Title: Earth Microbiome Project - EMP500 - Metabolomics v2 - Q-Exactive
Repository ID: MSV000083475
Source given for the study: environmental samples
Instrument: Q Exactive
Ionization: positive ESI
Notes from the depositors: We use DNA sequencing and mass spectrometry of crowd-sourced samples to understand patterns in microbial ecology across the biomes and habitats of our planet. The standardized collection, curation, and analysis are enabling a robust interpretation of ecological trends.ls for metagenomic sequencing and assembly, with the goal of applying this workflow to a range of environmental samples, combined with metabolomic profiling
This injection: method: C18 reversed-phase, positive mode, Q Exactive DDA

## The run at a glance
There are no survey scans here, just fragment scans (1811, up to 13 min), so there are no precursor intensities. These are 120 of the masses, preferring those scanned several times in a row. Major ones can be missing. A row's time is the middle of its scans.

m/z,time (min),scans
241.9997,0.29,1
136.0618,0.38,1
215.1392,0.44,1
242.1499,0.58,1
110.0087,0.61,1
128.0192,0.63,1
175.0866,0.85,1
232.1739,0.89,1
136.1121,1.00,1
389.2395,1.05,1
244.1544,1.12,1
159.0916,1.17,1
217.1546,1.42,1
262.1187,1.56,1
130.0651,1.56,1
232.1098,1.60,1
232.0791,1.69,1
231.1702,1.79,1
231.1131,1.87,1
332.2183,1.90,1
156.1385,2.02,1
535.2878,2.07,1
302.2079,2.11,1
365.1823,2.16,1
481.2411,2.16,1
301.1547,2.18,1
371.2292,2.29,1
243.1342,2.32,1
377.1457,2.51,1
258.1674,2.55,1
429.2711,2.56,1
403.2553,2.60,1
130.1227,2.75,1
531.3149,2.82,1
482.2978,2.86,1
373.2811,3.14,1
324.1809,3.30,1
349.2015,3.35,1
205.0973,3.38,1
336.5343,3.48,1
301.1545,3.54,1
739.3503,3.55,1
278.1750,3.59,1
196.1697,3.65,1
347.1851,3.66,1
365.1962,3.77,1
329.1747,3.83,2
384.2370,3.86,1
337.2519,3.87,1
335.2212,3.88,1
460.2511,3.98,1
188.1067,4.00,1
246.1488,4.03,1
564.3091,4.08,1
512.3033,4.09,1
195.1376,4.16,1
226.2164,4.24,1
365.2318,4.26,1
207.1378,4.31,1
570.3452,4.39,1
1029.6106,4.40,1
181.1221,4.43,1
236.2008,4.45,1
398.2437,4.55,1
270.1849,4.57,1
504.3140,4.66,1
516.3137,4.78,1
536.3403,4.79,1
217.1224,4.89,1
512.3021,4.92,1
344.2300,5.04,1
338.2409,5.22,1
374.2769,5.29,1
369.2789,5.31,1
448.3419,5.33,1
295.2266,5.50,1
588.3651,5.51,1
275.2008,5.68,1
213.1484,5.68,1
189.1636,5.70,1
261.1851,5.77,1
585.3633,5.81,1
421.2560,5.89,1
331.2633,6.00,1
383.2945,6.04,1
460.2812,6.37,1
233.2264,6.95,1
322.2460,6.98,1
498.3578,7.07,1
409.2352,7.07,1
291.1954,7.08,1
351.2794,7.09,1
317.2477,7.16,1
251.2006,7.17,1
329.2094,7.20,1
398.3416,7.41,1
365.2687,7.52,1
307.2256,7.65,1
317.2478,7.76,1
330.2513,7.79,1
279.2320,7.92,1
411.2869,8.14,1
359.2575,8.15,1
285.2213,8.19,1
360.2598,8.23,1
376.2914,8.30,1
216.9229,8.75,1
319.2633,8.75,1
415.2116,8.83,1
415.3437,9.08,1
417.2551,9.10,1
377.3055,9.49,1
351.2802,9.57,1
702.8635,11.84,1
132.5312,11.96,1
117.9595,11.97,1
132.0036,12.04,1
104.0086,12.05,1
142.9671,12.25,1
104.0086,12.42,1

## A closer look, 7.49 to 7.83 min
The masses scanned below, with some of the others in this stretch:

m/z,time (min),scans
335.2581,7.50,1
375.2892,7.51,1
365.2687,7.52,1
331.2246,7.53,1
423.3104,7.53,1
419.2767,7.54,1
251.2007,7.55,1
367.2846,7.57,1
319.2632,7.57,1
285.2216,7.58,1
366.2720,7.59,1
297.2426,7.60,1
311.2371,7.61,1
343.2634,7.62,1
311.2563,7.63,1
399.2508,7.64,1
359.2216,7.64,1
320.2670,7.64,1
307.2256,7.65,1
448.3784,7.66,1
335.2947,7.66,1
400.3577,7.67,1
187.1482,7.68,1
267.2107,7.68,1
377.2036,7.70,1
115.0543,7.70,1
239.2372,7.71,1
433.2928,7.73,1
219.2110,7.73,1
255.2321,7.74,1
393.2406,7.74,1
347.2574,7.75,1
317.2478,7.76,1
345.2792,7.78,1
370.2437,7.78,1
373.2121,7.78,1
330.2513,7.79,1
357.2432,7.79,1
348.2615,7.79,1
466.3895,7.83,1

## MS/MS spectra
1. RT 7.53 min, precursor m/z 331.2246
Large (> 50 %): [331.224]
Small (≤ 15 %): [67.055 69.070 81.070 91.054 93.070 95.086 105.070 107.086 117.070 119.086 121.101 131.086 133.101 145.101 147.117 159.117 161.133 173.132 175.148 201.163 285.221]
Ion formula probably C19H32NaO3+. (p = 0.68).
Peaks:
- 331.224 = C19H32NaO3+ precursor
- 201.163 = C15H21+
- 175.148 = C13H19+
- 173.132 = C13H17+
- 161.133 = C12H17+
- 159.117 = C12H15+
- 147.117 = C11H15+
- 121.101 = C9H13+
- 119.086 = C9H11+
- 117.070 = C9H9+
- 107.086 = C8H11+
- 105.070 = C8H9+
- 95.086 = C7H11+
- 93.070 = C7H9+
- 91.054 = C7H7+
- 81.070 = C6H9+
- 69.070 = C5H9+
- 67.055 = C5H7+

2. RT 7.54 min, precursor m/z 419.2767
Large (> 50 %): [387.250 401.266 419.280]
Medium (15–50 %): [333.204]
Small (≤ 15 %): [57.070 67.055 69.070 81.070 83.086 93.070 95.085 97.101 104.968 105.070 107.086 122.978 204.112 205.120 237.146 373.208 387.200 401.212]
Neutral losses: H2O to 401.266, CH4O to 387.250. Formula candidates: C23H40NaO5+, score 0.66. Top candidate: [M+Na]+ of C23H40O5. Assuming C23H40NaO5+: fragment formulas: 401.266 C23H38NaO4+, 387.250 C22H36NaO4+, 333.204 C18H30NaO4+, 237.146 C12H22NaO3+.

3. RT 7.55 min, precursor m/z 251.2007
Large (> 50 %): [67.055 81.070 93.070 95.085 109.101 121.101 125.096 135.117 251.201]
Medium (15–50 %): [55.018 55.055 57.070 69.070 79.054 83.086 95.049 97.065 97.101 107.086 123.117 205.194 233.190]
Composition C16H27O2+; not identified further. (p = 1.00).
Peaks:
- 251.201 = C16H27O2+ precursor
- 233.190 = C16H25O+
- 205.194 = C15H25+
- 135.117 = C10H15+
- 125.096 = C8H13O+
- 123.117 = C9H15+
- 121.101 = C9H13+
- 109.101 = C8H13+
- 107.086 = C8H11+
- 97.101 = C7H13+
- 97.065 = C6H9O+
- 95.085 = C7H11+
- 95.049 = C6H7O+
- 93.070 = C7H9+
- 83.086 = C6H11+
- 81.070 = C6H9+
- 79.054 = C6H7+
- 69.070 = C5H9+
- 67.055 = C5H7+
- 57.070 = C4H9+
- 55.055 = C4H7+
- 55.018 = C3H3O+

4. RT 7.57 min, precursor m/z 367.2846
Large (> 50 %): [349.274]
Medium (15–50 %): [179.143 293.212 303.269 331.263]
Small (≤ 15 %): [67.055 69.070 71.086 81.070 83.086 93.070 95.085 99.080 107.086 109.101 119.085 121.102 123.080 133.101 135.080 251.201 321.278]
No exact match. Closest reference: FA 18:2;O ([M+H]+ 297.2424), shifted by +70.0419 (+C4H6O). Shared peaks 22, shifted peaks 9. So [M+H]+ of C22H38O4. The formula is firmer than the structure.
Peaks:
- 349.274 = C22H37O3+
- 331.263 = C22H35O2+
- 321.278 = C21H37O2+
- 303.269 = C21H35O+
- 293.212 = C18H29O3+
- 251.201 = C16H27O2+
- 179.143 = C12H19O+
- 121.102 = C9H13+
- 119.085 = C9H11+
- 109.101 = C8H13+
- 107.086 = C8H11+
- 99.080 = C6H11O+
- 95.085 = C7H11+
- 93.070 = C7H9+
- 83.086 = C6H11+
- 81.070 = C6H9+

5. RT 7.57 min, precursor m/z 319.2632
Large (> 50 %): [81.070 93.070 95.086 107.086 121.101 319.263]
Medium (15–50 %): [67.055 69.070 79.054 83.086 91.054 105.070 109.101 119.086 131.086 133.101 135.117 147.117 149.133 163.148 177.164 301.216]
A weak lead: FA 20:3;O methyl ester, C21H36O3, [M+H-H2O]+. (p = 0.72).
Peaks:
- 319.263 = C21H35O2+ precursor
- 177.164 = C13H21+
- 163.148 = C12H19+
- 149.133 = C11H17+
- 147.117 = C11H15+
- 135.117 = C10H15+
- 121.101 = C9H13+
- 119.086 = C9H11+
- 109.101 = C8H13+
- 107.086 = C8H11+
- 105.070 = C8H9+
- 95.086 = C7H11+
- 93.070 = C7H9+
- 91.054 = C7H7+
- 83.086 = C6H11+
- 81.070 = C6H9+
- 79.054 = C6H7+
- 69.070 = C5H9+
- 67.055 = C5H7+

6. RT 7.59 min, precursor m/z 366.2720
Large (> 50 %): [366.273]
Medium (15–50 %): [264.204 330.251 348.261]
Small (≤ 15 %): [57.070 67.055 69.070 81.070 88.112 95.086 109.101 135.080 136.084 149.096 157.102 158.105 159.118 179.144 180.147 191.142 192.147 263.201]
Ion formula probably C22H37O4+. What was isolated is the M+1 isotope of that ion.

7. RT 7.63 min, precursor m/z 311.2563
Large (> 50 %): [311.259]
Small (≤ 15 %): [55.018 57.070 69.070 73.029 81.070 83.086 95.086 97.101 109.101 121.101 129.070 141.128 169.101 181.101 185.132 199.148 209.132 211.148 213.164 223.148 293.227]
Low-mass fragments fit 121.101 C9H13+, 109.101 C8H13+, 97.101 C7H13+, 95.086 C7H11+, 83.086 C6H11+, 81.070 C6H9+, 73.029 C3H5O2+, 69.070 C5H9+, 55.018 C3H3O+.

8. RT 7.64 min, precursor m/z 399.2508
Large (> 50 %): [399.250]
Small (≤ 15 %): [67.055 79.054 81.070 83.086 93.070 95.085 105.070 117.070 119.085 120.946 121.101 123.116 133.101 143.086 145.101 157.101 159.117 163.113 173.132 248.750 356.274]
Ion formula probably C23H36NaO4+. (p = 0.55).
Peaks:
- 399.250 = C23H36NaO4+ precursor
- 173.132 = C13H17+
- 159.117 = C12H15+
- 157.101 = C12H13+
- 143.086 = C11H11+
- 123.116 = C9H15+
- 121.101 = C9H13+
- 119.085 = C9H11+
- 117.070 = C9H9+
- 105.070 = C8H9+
- 95.085 = C7H11+
- 93.070 = C7H9+
- 83.086 = C6H11+
- 81.070 = C6H9+
- 79.054 = C6H7+
- 67.055 = C5H7+

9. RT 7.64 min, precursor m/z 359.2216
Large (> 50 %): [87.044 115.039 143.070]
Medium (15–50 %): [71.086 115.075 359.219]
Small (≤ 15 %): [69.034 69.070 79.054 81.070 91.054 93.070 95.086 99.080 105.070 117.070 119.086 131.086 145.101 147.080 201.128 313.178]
Composition C22H31O4+; not identified further. (p = 1.00).
Peaks:
- 359.219 = C22H31O4+ precursor
- 201.128 = C14H17O+
- 147.080 = C10H11O+
- 143.070 = C7H11O3+
- 119.086 = C9H11+
- 117.070 = C9H9+
- 115.075 = C6H11O2+
- 115.039 = C5H7O3+
- 105.070 = C8H9+
- 99.080 = C6H11O+
- 95.086 = C7H11+
- 93.070 = C7H9+
- 91.054 = C7H7+
- 87.044 = C4H7O2+
- 81.070 = C6H9+
- 79.054 = C6H7+
- 71.086 = C5H11+
- 69.070 = C5H9+
- 69.034 = C4H5O+

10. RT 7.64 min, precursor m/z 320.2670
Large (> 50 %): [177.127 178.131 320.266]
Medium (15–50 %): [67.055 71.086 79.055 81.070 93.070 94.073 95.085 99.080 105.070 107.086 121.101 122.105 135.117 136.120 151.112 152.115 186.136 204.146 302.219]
Composition C21H35O2+; not identified further. What was isolated is the M+1 isotope of that ion. (p = 0.92)

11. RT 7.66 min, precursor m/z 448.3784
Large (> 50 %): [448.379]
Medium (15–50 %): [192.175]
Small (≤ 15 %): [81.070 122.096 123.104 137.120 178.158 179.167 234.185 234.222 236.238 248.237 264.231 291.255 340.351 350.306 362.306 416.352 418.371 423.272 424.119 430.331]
Ion formula probably C28H50NO3+. (p = 0.67).
Peaks:
- 448.379 = C28H50NO3+ precursor
- 416.352 = C27H46NO2+
- 362.306 = C23H40NO2+
- 350.306 = C22H40NO2+
- 291.255 = C19H33NO+•
- 264.231 = C17H30NO+
- 248.237 = C17H30N+
- 236.238 = C16H30N+
- 234.222 = C16H28N+
- 234.185 = C15H24NO+
- 192.175 = C13H22N+
- 178.158 = C12H20N+
- 122.096 = C8H12N+
- 81.070 = C6H9+

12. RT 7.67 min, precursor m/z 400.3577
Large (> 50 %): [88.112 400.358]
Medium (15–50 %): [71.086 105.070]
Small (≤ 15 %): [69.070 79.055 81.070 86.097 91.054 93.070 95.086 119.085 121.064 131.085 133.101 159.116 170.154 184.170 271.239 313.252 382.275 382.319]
Tentatively amylamine-C22:5, CCC=CCC=CCC=CCC=CCC=CCCCCCC(=O)NCCCCC or a related isomer (C27H45NO, [M+H]+). (p = 0.68).
Peaks:
- 400.358 = C27H46NO+ precursor
- 313.252 = C22H33O+
- 184.170 = C11H22NO+
- 170.154 = C10H20NO+
- 159.116 = C12H15+
- 121.064 = C8H9O+
- 119.085 = C9H11+
- 105.070 = C8H9+
- 95.086 = C7H11+
- 93.070 = C7H9+
- 91.054 = C7H7+
- 88.112 = C5H14N+
- 86.097 = C5H12N+
- 81.070 = C6H9+
- 79.055 = C6H7+
- 71.086 = C5H11+
- 69.070 = C5H9+

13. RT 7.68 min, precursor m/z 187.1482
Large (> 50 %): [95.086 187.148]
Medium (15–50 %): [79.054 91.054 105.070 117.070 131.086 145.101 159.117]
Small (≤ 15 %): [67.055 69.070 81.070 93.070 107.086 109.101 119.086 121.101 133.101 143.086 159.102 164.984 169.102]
Composition C14H19+; not identified further. (p = 0.99).
Peaks:
- 187.148 = C14H19+ precursor
- 159.117 = C12H15+
- 143.086 = C11H11+
- 121.101 = C9H13+
- 119.086 = C9H11+
- 117.070 = C9H9+
- 109.101 = C8H13+
- 107.086 = C8H11+
- 105.070 = C8H9+
- 95.086 = C7H11+
- 93.070 = C7H9+
- 91.054 = C7H7+
- 81.070 = C6H9+
- 79.054 = C6H7+
- 69.070 = C5H9+
- 67.055 = C5H7+

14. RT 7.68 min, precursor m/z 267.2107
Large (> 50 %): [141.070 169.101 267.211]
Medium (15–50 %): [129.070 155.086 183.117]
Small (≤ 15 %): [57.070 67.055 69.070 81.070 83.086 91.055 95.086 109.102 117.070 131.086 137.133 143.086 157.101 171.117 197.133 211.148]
Composition C20H27+; not identified further. (p = 0.98).
Peaks:
- 267.211 = C20H27+ precursor
- 211.148 = C16H19+
- 197.133 = C15H17+
- 183.117 = C14H15+
- 169.101 = C13H13+
- 155.086 = C12H11+
- 143.086 = C11H11+
- 141.070 = C11H9+
- 129.070 = C10H9+
- 117.070 = C9H9+
- 95.086 = C7H11+
- 81.070 = C6H9+
- 67.055 = C5H7+
- 57.070 = C4H9+

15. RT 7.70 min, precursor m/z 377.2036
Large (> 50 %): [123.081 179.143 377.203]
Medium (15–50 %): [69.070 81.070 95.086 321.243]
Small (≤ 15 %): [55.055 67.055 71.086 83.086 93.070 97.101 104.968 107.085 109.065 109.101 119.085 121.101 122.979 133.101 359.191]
Low-mass fragments fit 123.081 C8H11O+, 121.101 C9H13+, 119.085 C9H11+, 109.101 C8H13+, 109.065 C7H9O+, 107.085 C8H11+, 97.101 C7H13+, 95.086 C7H11+, 93.070 C7H9+, 83.086 C6H11+, 81.070 C6H9+, 71.086 C5H11+, 69.070 C5H9+, 67.055 C5H7+, 55.055 C4H7+.

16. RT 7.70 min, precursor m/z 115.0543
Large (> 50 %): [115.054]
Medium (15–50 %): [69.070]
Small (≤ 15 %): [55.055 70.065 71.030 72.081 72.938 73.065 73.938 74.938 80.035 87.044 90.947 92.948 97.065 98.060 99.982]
Unknown.

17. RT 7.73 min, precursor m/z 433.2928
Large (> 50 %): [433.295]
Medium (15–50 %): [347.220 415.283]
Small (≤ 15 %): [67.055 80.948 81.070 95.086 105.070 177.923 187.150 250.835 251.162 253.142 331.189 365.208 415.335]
C24H42NaO5+; most likely C24H42O5 as [M+Na]+. No structure assigned. (p = 0.79).
Peaks:
- 433.295 = C24H42NaO5+ precursor
- 415.283 = C24H40NaO4+
- 347.220 = C19H32NaO4+
- 331.189 = C18H28NaO4+
- 253.142 = C12H22NaO4+
- 251.162 = C13H24NaO3+
- 105.070 = C8H9+
- 95.086 = C7H11+
- 81.070 = C6H9+
- 67.055 = C5H7+

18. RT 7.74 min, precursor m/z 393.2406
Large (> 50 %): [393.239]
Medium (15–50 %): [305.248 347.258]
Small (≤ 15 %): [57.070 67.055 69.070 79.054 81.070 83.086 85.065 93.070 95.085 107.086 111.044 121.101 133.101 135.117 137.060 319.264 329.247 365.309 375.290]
Composition C24H34NaO3+; not identified further. Another ion of the same compound would help confirm this. (p = 0.95).
Peaks:
- 393.239 = C24H34NaO3+ precursor
- 329.247 = C22H33O2+
- 305.248 = C20H33O2+
- 137.060 = C8H9O2+
- 135.117 = C10H15+
- 121.101 = C9H13+
- 111.044 = C6H7O2+
- 107.086 = C8H11+
- 95.085 = C7H11+
- 93.070 = C7H9+
- 85.065 = C5H9O+
- 83.086 = C6H11+
- 81.070 = C6H9+
- 79.054 = C6H7+
- 69.070 = C5H9+
- 67.055 = C5H7+
- 57.070 = C4H9+

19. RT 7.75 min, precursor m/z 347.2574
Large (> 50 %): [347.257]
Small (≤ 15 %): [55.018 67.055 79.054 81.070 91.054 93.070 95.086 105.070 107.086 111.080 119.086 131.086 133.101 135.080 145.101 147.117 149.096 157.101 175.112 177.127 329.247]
Composition C22H35O3+; not identified further. (p = 0.96).
Peaks:
- 347.257 = C22H35O3+ precursor
- 329.247 = C22H33O2+
- 177.127 = C12H17O+
- 175.112 = C12H15O+
- 157.101 = C12H13+
- 149.096 = C10H13O+
- 147.117 = C11H15+
- 135.080 = C9H11O+
- 119.086 = C9H11+
- 111.080 = C7H11O+
- 107.086 = C8H11+
- 105.070 = C8H9+
- 95.086 = C7H11+
- 93.070 = C7H9+
- 91.054 = C7H7+
- 81.070 = C6H9+
- 79.054 = C6H7+
- 67.055 = C5H7+
- 55.018 = C3H3O+

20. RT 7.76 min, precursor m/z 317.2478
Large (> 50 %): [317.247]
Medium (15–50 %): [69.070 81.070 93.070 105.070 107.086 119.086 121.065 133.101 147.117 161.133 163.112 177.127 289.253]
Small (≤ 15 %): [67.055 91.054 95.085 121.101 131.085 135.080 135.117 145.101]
Composition C21H33O2+; not identified further. (p = 0.99).
Peaks:
- 317.247 = C21H33O2+ precursor
- 289.253 = C20H33O+
- 177.127 = C12H17O+
- 163.112 = C11H15O+
- 161.133 = C12H17+
- 147.117 = C11H15+
- 135.117 = C10H15+
- 135.080 = C9H11O+
- 121.101 = C9H13+
- 121.065 = C8H9O+
- 119.086 = C9H11+
- 107.086 = C8H11+
- 105.070 = C8H9+
- 95.085 = C7H11+
- 93.070 = C7H9+
- 91.054 = C7H7+
- 81.070 = C6H9+
- 69.070 = C5H9+
- 67.055 = C5H7+

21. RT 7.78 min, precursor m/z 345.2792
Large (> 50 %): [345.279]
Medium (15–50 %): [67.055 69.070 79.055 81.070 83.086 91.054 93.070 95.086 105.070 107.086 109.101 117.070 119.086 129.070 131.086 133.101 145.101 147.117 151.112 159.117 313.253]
A weak lead: FA 22:4;O methyl ester, C23H38O3, [M+H-H2O]+. (p = 0.57).
Peaks:
- 345.279 = C23H37O2+ precursor
- 313.253 = C22H33O+
- 159.117 = C12H15+
- 151.112 = C10H15O+
- 147.117 = C11H15+
- 129.070 = C10H9+
- 119.086 = C9H11+
- 117.070 = C9H9+
- 109.101 = C8H13+
- 107.086 = C8H11+
- 105.070 = C8H9+
- 95.086 = C7H11+
- 93.070 = C7H9+
- 91.054 = C7H7+
- 83.086 = C6H11+
- 81.070 = C6H9+
- 79.055 = C6H7+
- 69.070 = C5H9+
- 67.055 = C5H7+

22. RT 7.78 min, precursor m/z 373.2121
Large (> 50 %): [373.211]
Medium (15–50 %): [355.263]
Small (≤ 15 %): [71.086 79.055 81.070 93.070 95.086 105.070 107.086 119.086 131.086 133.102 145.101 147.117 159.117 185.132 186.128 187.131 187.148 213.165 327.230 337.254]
Low-mass fragments fit 159.117 C12H15+, 147.117 C11H15+, 119.086 C9H11+, 107.086 C8H11+, 105.070 C8H9+, 95.086 C7H11+, 93.070 C7H9+, 81.070 C6H9+, 79.055 C6H7+, 71.086 C5H11+.

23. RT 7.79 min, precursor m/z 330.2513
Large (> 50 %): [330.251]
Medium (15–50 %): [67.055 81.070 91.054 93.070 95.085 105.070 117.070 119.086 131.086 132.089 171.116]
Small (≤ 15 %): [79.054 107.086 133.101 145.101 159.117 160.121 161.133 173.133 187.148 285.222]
Composition C22H33O2+; not identified further. What was isolated is the M+1 isotope of that ion. (p = 0.98)

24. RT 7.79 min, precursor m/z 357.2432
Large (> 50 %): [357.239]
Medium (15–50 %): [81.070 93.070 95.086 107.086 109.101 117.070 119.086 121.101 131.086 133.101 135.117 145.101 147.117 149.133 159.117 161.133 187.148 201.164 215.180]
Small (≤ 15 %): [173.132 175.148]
Formula candidates: C23H33O3+, score 0.88. Assuming C23H33O3+: assigned product ions: 215.180 C16H23+, 201.164 C15H21+, 187.148 C14H19+, 175.148 C13H19+, 173.132 C13H17+, 161.133 C12H17+, 159.117 C12H15+, 149.133 C11H17+, 147.117 C11H15+, 135.117 C10H15+, 121.101 C9H13+, 119.086 C9H11+, 117.070 C9H9+, 109.101 C8H13+, 107.086 C8H11+, 95.086 C7H11+, 93.070 C7H9+, 81.070 C6H9+.

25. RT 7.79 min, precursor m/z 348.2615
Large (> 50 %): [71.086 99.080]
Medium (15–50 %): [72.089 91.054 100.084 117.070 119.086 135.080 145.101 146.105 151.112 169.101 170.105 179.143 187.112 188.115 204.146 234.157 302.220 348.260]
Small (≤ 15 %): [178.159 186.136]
Composition C22H35O3+; not identified further. What was isolated is the M+1 isotope of that ion. (p = 0.95)

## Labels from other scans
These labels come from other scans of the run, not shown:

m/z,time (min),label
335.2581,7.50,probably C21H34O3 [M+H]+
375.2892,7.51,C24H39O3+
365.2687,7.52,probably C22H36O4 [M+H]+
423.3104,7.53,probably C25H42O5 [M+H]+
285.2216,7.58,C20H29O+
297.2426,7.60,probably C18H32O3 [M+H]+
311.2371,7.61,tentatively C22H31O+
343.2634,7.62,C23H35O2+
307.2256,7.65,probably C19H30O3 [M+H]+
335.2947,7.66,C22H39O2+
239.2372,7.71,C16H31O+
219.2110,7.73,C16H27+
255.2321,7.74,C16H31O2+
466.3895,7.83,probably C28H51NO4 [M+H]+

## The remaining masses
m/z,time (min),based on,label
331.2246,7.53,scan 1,tentatively C19H32NaO3+
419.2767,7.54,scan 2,not assigned
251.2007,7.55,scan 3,C16H27O2+
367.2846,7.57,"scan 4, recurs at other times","probably C22H38O4 [M+H]+ (perhaps background, or a peak's tail)"
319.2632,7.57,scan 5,"tentatively FA 20:3;O methyl ester, C21H36O3 [M+H-H2O]+"
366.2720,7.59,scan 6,perhaps an isotope peak of C22H37O4+
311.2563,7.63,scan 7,not assigned
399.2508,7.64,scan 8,tentatively C23H36NaO4+
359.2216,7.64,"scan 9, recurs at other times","C22H31O4+ (perhaps background, or a peak's tail)"
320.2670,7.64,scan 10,perhaps an isotope peak of C21H35O2+
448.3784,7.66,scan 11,tentatively C28H50NO3+
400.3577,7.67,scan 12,"tentatively amylamine-C22:5 or an isomer, C27H45NO [M+H]+"
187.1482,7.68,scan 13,C14H19+
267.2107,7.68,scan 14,C20H27+
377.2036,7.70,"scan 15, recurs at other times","not assigned (perhaps background, or a peak's tail)"
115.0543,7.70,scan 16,not assigned
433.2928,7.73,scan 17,probably C24H42O5 [M+Na]+
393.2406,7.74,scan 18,probably C24H34NaO3+
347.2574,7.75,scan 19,C22H35O3+
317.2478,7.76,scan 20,C21H33O2+
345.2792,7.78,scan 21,"tentatively FA 22:4;O methyl ester, C23H38O3 [M+H-H2O]+"
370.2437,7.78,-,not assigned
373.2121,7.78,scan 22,not assigned
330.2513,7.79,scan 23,perhaps an isotope peak of C22H33O2+
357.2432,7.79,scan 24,not assigned
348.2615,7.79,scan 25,perhaps an isotope peak of C22H35O3+